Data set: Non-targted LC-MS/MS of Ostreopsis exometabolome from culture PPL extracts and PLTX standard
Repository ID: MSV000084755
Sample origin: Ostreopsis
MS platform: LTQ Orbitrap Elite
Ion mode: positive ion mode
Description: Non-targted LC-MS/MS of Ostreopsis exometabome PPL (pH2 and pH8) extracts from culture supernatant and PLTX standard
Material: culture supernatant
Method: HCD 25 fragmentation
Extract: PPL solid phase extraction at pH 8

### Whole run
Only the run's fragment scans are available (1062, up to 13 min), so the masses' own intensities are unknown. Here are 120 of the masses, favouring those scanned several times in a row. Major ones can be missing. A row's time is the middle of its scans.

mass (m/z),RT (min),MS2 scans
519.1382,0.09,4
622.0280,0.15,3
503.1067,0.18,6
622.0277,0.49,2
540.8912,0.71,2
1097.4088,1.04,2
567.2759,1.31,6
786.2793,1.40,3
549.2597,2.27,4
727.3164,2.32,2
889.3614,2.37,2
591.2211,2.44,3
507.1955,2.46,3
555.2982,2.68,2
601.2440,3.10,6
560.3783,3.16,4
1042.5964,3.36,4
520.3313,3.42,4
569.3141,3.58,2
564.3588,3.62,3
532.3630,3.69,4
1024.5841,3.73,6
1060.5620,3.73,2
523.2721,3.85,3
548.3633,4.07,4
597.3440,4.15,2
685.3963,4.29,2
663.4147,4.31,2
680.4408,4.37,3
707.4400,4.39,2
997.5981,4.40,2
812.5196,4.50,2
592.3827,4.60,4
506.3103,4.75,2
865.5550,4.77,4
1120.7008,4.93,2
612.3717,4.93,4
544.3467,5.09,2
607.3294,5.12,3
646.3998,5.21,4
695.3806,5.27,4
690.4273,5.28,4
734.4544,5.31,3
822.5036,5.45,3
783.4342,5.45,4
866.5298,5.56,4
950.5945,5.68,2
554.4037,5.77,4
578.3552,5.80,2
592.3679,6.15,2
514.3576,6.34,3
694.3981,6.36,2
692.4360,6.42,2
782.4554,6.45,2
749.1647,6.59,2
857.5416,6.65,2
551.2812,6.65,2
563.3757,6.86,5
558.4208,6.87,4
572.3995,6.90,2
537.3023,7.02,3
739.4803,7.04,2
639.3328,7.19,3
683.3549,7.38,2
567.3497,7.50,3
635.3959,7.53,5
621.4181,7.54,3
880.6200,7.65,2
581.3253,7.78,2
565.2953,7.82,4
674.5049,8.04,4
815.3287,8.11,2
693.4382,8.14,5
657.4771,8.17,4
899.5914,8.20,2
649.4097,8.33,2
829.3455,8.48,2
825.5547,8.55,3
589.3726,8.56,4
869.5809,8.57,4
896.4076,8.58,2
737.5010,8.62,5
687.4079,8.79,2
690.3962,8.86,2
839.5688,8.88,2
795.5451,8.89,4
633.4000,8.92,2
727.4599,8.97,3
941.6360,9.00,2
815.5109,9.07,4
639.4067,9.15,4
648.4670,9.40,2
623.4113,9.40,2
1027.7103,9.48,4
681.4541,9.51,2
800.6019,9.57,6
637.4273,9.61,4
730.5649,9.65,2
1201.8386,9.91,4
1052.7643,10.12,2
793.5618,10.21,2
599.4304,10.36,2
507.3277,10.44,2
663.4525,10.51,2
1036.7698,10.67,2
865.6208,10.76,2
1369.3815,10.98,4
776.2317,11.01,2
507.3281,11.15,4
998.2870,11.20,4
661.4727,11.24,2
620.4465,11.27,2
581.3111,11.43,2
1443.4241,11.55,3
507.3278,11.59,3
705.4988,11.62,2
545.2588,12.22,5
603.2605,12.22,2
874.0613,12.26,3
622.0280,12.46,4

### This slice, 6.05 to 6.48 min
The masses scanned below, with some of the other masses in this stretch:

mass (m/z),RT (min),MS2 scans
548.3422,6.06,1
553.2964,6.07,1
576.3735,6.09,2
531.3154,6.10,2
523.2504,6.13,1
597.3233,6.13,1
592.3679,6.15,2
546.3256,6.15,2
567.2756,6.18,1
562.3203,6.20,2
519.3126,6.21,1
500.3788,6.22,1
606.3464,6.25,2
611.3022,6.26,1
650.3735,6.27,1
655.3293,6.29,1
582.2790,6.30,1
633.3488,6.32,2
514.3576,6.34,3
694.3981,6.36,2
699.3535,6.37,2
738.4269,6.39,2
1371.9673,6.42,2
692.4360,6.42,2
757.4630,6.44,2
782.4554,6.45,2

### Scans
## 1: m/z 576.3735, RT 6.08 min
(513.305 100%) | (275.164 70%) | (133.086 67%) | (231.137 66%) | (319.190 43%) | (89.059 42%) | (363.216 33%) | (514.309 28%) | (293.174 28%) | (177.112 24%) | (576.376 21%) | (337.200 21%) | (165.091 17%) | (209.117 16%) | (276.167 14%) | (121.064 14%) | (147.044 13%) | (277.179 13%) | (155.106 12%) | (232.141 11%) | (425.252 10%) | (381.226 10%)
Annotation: Fragments with one fitting formula: 155.106 C9H15O2+, 89.059 C4H9O2+.

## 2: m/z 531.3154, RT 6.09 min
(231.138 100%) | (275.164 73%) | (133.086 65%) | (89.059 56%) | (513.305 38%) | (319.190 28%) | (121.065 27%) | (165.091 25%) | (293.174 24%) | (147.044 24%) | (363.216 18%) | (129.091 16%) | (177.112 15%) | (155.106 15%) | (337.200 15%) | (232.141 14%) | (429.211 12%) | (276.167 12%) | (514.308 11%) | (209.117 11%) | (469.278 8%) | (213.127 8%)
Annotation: Tentative composition C27H47O10+.
Assigned peaks: 89.059 C4H9O2+ | 121.065 C8H9O+ | 129.091 C7H13O2+ | 147.044 C9H7O2+ | 155.106 C9H15O2+ | 165.091 C10H13O2+ | 177.112 C8H17O4+ | 209.117 C12H17O3+ | 213.127 C15H17O+ | 231.138 C15H19O2+ | 275.164 C17H23O3+ | 293.174 C17H25O4+ | 337.200 C19H29O5+ | 429.211 C21H33O9+ | 469.278 C25H41O8+ (loss of C2H6O2) | 513.305 C27H45O9+ (loss of H2O)
Ranked candidates: peloruside A, CCC(C=C(C)C1CC(OC)CC(O)C(C)(C)C2(O)OC(CC(OC)C(O)C(=O)O1)CC(OC)C2O)CO as [M+H-H2O]+, p=10% | C=CCOCCOCCOCCOCCOCCOCCOCCOCCOCCOc1ccccc1 as [M+H]+, p=6% | something else, p=84%

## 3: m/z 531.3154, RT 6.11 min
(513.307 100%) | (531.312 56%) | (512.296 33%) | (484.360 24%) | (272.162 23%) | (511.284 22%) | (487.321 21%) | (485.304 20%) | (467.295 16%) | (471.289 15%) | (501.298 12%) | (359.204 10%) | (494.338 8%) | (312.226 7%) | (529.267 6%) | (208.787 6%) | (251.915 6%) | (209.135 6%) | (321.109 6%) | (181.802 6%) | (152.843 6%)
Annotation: Tentative composition C27H47O10+. This ion alone may not settle the call.
Assigned peaks: 512.296 C27H44O9+• | 513.307 C27H45O9+ (loss of H2O) | 531.312 C27H47O10+ precursor

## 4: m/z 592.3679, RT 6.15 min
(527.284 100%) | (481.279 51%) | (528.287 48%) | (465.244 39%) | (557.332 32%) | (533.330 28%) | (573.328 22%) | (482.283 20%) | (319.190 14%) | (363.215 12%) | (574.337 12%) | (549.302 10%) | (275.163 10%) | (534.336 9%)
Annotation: Tentative composition C29H54NO11+. This scan alone may not settle the call. Much of the strong signal is not assigned to this ion.

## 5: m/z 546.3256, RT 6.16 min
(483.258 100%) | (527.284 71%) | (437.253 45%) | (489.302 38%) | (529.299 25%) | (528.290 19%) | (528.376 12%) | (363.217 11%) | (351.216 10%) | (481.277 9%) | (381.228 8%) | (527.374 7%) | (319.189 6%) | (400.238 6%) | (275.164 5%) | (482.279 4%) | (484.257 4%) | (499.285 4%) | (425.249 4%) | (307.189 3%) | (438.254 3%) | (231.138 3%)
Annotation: Formula only (level 4): ion C23H44N7O8+; adduct uncertain.
Assigned peaks: 275.164 C17H23O3+ | 400.238 C14H34N5O8+ | 481.277 C22H37N6O6+ | 489.302 C21H41N6O7+ (loss of C2H3NO) | 529.299 C23H41N6O8+ (loss of NH3)

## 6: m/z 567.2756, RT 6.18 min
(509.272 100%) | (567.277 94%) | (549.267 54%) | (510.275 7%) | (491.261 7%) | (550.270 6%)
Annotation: Likely formula C27H44O11 ([M+Na]+, ion C27H44NaO11+). Likely class: Steroids and steroid derivatives.
Assigned peaks: 549.267 C27H42NaO10+ (loss of H2O) | 567.277 C27H44NaO11+ precursor
Ranked candidates for C27H44O11 [M+Na]+: CC12CCC(C3(O)OC(C(=O)O)C(O)C(O)C3O)CC1CCC1C2C(O)CC2(C)C1CCC2(O)C(O)CO, p=10% | something else, p=90%

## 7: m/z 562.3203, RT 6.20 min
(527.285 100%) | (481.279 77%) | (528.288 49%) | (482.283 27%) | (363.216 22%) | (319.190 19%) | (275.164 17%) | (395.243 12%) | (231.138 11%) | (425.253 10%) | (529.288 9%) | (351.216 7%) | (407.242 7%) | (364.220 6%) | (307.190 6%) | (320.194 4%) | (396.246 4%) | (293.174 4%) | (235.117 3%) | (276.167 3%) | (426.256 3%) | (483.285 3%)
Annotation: Elutes with scan 6, and together they fit one molecule, C27H44O11, as [M+Na]+ there and [M+NH4]+ here. The ion is then C27H48NO11+.
Assigned peaks: 231.138 C15H19O2+ | 275.164 C17H23O3+ | 307.190 C18H27O4+ | 351.216 C20H31O5+ | 395.243 C22H35O6+ | 425.253 C23H37O7+ | 481.279 C26H41O8+ | 527.285 C27H43O10+ (loss of H2O + NH3)

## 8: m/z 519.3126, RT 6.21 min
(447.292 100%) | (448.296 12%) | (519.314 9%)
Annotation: Likely formula C24H48O10 ([M+Na]+, ion C24H48NaO10+). Likely class: Carboxylic acids and derivatives.
Ranked candidates for C24H48O10 [M+Na]+: CC(O)COC(C)COC(C)COC(C)COC(C)COC(C)COC(C)COCCC(=O)O, p=22% | CC(O)COC(C)COC(C)COC(C)COC(C)COC(C)COC(C)COC(C)C(=O)O (in silico), p=4% | CCCCCCCOCCOCCOCCOCCOCCOCCOCCOCCC(=O)O, p=3% | CC(CO)OCC(C)OCC(C)OCC(C)OCC(C)OCC(C)OCC(C)OCCC(=O)O (in silico), p=3% | something else, p=68%

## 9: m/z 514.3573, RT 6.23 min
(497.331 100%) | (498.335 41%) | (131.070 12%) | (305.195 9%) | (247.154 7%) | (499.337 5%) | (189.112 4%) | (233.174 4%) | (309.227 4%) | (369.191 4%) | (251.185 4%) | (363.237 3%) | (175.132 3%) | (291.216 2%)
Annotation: Likely formula C24H48O10 ([M+NH4]+, ion C24H52NO10+). Likely class: Organooxygen compounds. This scan alone may not settle the call.
Assigned peaks: 131.070 C6H11O3+ | 189.112 C9H17O4+ | 233.174 C12H25O4+ | 247.154 C12H23O5+ | 309.227 C15H33O6+ | 497.331 C24H49O10+ (loss of NH3)
Ranked candidates for C24H48O10 [M+NH4]+: CC(O)COC(C)COC(C)COC(C)COC(C)COC(C)COC(C)COC(C)C(=O)O (in silico), p=11% | CC(O)COC(C)COC(C)COC(C)COC(C)COC(C)COC(C)COCCC(=O)O, p=9% | CC(O)COC(C)COC(C)COC(C)C(=O)OC(C)COC(C)COC(C)COC(C)CO, p=4% | something else, p=76%

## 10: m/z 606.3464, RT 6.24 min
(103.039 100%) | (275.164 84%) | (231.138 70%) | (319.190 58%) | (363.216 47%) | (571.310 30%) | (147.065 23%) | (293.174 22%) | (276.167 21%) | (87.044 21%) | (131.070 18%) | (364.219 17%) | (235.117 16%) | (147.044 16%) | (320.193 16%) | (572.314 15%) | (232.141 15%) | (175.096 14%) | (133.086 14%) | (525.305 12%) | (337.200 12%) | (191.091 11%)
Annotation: Likely formula C29H48O12 ([M+NH4]+, ion C29H52NO12+).
Assigned peaks: 87.044 C4H7O2+ | 103.039 C4H7O3+ | 131.070 C6H11O3+ | 147.044 C9H7O2+ | 147.065 C6H11O4+ | 175.096 C8H15O4+ | 191.091 C8H15O5+ | 231.138 C15H19O2+ | 235.117 C10H19O6+ | 275.164 C17H23O3+ | 293.174 C17H25O4+ | 319.190 C19H27O4+ | 337.200 C19H29O5+ | 525.305 C28H45O9+ | 571.310 C29H47O11+ (loss of H2O + NH3)

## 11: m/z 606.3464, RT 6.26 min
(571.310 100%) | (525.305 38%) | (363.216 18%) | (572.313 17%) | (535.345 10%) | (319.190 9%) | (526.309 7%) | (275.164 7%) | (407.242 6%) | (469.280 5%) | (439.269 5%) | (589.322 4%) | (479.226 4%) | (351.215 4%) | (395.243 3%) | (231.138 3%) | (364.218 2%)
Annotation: Likely formula C29H48O12 ([M+NH4]+, ion C29H52NO12+). This scan alone may not settle the call.
Assigned peaks: 275.164 C17H23O3+ | 319.190 C19H27O4+ | 439.269 C24H39O7+ | 469.280 C25H41O8+ | 525.305 C28H45O9+ | 535.345 C27H51O10+ (loss of C2HNO2) | 571.310 C29H47O11+ (loss of H2O + NH3) | 589.322 C29H49O12+ (loss of NH3)

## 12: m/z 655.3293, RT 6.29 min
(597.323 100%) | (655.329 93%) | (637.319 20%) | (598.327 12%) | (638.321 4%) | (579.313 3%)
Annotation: Likely formula C31H52O13 ([M+Na]+, ion C31H52NaO13+).
Assigned peaks: 637.319 C31H50NaO12+ (loss of H2O) | 655.329 C31H52NaO13+ precursor

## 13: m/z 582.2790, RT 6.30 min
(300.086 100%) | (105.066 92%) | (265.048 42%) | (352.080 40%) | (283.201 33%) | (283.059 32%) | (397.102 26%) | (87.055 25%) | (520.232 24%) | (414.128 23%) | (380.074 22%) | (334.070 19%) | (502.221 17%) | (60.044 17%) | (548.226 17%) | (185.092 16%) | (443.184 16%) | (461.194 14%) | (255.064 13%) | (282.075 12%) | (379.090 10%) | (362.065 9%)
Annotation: Tentative formulas, best first: C31H40N3O8+, score 0.17. Fragments with one fitting formula: 105.066 C3H9N2O2+, 87.055 C3H7N2O+, 60.044 C2H6NO+.

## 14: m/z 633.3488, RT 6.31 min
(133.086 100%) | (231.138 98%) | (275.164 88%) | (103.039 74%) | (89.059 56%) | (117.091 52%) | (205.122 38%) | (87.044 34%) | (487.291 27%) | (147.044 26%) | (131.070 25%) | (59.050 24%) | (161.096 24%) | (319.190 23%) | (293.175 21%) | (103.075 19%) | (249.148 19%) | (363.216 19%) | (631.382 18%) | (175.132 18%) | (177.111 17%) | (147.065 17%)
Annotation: Comes out with scan 12, and together they fit one molecule, C31H52O13, as [M+Na]+ there and [M+H]+ here. That would make the ion C31H53O13+.
Assigned peaks: 59.050 C3H7O+ | 87.044 C4H7O2+ | 89.059 C4H9O2+ | 103.039 C4H7O3+ | 103.075 C5H11O2+ | 117.091 C6H13O2+ | 131.070 C6H11O3+ | 147.044 C9H7O2+ | 147.065 C6H11O4+ | 161.096 C11H13O+ | 175.132 C9H19O3+ | 177.111 C8H17O4+ | 205.122 C13H17O2+ | 231.138 C15H19O2+ | 249.148 C15H21O3+ | 275.164 C17H23O3+ | 293.175 C17H25O4+ | 319.190 C19H27O4+ | 363.216 C21H31O5+ | 487.291 C25H43O9+

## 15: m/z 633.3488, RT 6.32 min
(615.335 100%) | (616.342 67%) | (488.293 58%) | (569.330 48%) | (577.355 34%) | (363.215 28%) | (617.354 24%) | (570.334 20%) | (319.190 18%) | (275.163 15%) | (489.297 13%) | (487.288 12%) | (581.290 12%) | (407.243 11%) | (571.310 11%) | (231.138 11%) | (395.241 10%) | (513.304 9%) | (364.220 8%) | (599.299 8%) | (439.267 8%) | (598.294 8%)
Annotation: Appears at about the same time as scan 12, and the two masses fit one molecule, C31H52O13, as [M+Na]+ there and [M+H]+ here. So this ion is probably C31H53O13+.
Assigned peaks: 231.138 C15H19O2+ | 275.163 C17H23O3+ | 319.190 C19H27O4+ | 363.215 C21H31O5+ | 395.241 C22H35O6+ | 407.243 C23H35O6+ | 439.267 C24H39O7+ | 487.288 C25H43O9+ | 513.304 C27H45O9+ | 569.330 C30H49O10+ (loss of CH2O2 + H2O) | 571.310 C29H47O11+ (loss of C2H6O2) | 577.355 C29H53O11+ (loss of C2O2) | 615.335 C31H51O12+ (loss of H2O) | 616.342 C31H52O12+•

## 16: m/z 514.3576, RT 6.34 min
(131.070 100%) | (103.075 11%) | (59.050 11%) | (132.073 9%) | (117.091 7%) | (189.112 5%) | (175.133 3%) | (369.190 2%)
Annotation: Likely formula C24H48O10 ([M+NH4]+, ion C24H52NO10+). Likely class: Organooxygen compounds.
Assigned peaks: 59.050 C3H7O+ | 103.075 C5H11O2+ | 117.091 C6H13O2+ | 131.070 C6H11O3+ | 189.112 C9H17O4+
Ranked candidates for C24H48O10 [M+NH4]+: CC(O)COC(C)COC(C)COC(C)COC(C)COC(C)COC(C)COC(C)C(=O)O (in silico), p=13% | CC(O)COC(C)COC(C)COC(C)COC(C)COC(C)COC(C)COCCC(=O)O, p=10% | CC(O)COC(C)COC(C)COC(C)C(=O)OC(C)COC(C)COC(C)COC(C)CO, p=4% | something else, p=73%

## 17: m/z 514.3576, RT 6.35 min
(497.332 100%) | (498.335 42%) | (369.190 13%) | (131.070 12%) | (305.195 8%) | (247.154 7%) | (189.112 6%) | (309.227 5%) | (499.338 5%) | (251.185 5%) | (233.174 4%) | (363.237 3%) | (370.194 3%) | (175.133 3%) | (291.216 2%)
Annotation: Likely formula C24H48O10 ([M+NH4]+, ion C24H52NO10+). Likely class: Organooxygen compounds. This scan alone may not settle the call.
Assigned peaks: 131.070 C6H11O3+ | 189.112 C9H17O4+ | 247.154 C12H23O5+ | 251.185 C12H27O5+ | 309.227 C15H33O6+ | 497.332 C24H49O10+ (loss of NH3)
Ranked candidates for C24H48O10 [M+NH4]+: CC(O)COC(C)COC(C)COC(C)COC(C)COC(C)COC(C)COC(C)C(=O)O (in silico), p=11% | CC(O)COC(C)COC(C)COC(C)COC(C)COC(C)COC(C)COCCC(=O)O, p=9% | CC(O)COC(C)COC(C)COC(C)C(=O)OC(C)COC(C)COC(C)COC(C)CO, p=4% | something else, p=76%

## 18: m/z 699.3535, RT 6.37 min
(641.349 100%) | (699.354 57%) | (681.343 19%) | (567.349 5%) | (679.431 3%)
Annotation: Tentative formulas, best first: C30H55N2O16+, score 0.32. Losses from the precursor: H2O to 681.343.

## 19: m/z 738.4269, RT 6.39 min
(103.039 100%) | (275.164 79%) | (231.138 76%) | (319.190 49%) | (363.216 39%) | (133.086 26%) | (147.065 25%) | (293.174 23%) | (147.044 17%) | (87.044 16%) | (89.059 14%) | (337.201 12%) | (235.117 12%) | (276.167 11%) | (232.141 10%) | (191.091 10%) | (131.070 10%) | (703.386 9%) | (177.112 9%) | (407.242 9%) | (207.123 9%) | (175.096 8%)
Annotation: Likely formula C35H60O15 ([M+NH4]+, ion C35H64NO15+).
Assigned peaks: 87.044 C4H7O2+ | 89.059 C4H9O2+ | 103.039 C4H7O3+ | 131.070 C6H11O3+ | 147.044 C9H7O2+ | 147.065 C6H11O4+ | 175.096 C8H15O4+ | 177.112 C8H17O4+ | 191.091 C8H15O5+ | 207.123 C9H19O5+ | 231.138 C15H19O2+ | 235.117 C10H19O6+ | 275.164 C17H23O3+ | 293.174 C17H25O4+ | 319.190 C19H27O4+ | 337.201 C19H29O5+ | 363.216 C21H31O5+ | 703.386 C35H59O14+ (loss of H2O + NH3)

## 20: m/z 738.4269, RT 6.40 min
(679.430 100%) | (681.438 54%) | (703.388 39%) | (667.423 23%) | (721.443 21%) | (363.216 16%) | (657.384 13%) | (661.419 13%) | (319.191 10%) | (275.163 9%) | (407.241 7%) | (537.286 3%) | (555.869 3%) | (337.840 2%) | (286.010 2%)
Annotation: Ion formula C35H64NO15+; adduct and structure open. This scan alone may not settle the call.

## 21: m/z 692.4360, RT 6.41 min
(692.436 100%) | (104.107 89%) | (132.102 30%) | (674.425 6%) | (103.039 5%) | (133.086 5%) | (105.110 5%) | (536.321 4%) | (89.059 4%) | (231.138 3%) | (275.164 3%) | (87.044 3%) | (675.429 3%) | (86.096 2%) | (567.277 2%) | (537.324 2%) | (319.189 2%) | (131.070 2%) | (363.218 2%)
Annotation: Tentative composition C38H62NO10+. This scan alone may not settle the call.
Assigned peaks: 103.039 C4H7O3+ | 104.107 C5H14NO+ | 132.102 C6H14NO2+ | 536.321 C29H46NO8+ | 674.425 C38H60NO9+ (loss of H2O) | 692.436 C38H62NO10+ precursor

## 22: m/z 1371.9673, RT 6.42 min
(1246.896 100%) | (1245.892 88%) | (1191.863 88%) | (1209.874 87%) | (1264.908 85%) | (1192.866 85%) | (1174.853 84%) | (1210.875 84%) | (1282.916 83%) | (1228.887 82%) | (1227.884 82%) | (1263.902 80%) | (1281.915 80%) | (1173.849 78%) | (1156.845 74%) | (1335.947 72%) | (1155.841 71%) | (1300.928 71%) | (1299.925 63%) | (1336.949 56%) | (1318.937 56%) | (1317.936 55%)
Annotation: Losses from the precursor: 2 H2O to 1335.947, 3 H2O to 1317.936.

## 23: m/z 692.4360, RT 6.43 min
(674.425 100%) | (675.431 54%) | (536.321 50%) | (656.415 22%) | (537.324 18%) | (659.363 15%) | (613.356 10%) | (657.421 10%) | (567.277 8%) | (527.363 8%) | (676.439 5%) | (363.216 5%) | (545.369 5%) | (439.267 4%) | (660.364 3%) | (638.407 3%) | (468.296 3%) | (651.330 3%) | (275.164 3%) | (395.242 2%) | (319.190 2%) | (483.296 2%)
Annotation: Tentative composition C38H62NO10+.
Assigned peaks: 363.216 C21H31O5+ | 439.267 C24H39O7+ | 536.321 C29H46NO8+ | 545.369 C29H53O9+ | 656.415 C38H58NO8+ (loss of 2 H2O) | 674.425 C38H60NO9+ (loss of H2O) | 675.431 C38H61NO9+•

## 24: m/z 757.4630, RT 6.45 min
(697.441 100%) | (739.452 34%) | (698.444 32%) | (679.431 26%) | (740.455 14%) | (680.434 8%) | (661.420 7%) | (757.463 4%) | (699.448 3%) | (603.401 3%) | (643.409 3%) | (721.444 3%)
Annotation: Losses from the precursor: H2O to 739.452, C2H4O2 to 697.441.

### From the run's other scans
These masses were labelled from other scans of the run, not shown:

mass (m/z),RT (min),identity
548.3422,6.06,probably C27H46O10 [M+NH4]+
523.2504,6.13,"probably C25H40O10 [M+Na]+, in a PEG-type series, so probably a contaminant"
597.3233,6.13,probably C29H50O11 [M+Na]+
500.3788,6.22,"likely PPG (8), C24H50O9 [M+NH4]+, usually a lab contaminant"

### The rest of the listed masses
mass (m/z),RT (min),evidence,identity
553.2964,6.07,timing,probably [M+Na]+ of the molecule that gives 548.3422 (C27H46O10)
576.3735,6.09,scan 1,not assigned
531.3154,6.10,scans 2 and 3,tentatively C27H47O10+
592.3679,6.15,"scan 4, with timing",probably [M+NH4]+ of the molecule that gives 597.3233 (C29H50O11)
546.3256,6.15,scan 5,C23H44N7O8+
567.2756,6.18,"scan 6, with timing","probably [M+Na]+ of the molecule that gives 562.3203 (C27H44O11), in a PEG-type series, so probably a contaminant"
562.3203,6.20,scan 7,"probably C27H44O11 [M+NH4]+, in a PEG-type series, so probably a contaminant"
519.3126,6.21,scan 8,probably C24H48O10 [M+Na]+
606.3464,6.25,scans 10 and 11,"probably C29H48O12 [M+NH4]+, in a PEG-type series, so probably a contaminant"
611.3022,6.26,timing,"probably [M+Na]+ of the molecule that gives 606.3464 (C29H48O12), in a PEG-type series, so probably a contaminant"
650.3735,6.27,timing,probably [M+NH4]+ of the molecule that gives 633.3488 (C31H52O13)
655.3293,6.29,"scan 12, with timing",probably [M+Na]+ of the molecule that gives 633.3488 (C31H52O13)
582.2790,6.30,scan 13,not assigned
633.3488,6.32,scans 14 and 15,probably C31H52O13 [M+H]+
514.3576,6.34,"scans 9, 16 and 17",probably C24H48O10 [M+NH4]+
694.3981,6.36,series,"likely a PEG-type polymer or detergent, one of a series with steps of C2H4O"
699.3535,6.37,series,"likely a PEG-type polymer or detergent, one of a series with steps of C2H4O"
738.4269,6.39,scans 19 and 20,"probably C35H60O15 [M+NH4]+, in a PEG-type series, so probably a contaminant"
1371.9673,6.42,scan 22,not assigned
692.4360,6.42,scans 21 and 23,tentatively C38H62NO10+
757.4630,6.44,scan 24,not assigned
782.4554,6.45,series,"likely a PEG-type polymer or detergent, one of a series with steps of C2H4O"

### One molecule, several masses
- At 6.06 min, 2 masses probably come from one molecule, C27H46O10: 548.3422 [M+NH4]+ and 553.2964 [M+Na]+.
- At 6.13 min, 2 masses probably come from one molecule, C29H50O11: 597.3233 [M+Na]+ and 592.3679 [M+NH4]+.
- At 6.20 min, 2 masses probably come from one molecule, C27H44O11, in a PEG-type series, so probably a contaminant: 562.3203 [M+NH4]+ and 567.2756 [M+Na]+.
- At 6.25 min, 2 masses probably come from one molecule, C29H48O12, in a PEG-type series, so probably a contaminant: 606.3464 [M+NH4]+ and 611.3022 [M+Na]+.
- At 6.32 min, 3 masses probably come from one molecule, C31H52O13: 633.3488 [M+H]+, 655.3293 [M+Na]+ and 650.3735 [M+NH4]+.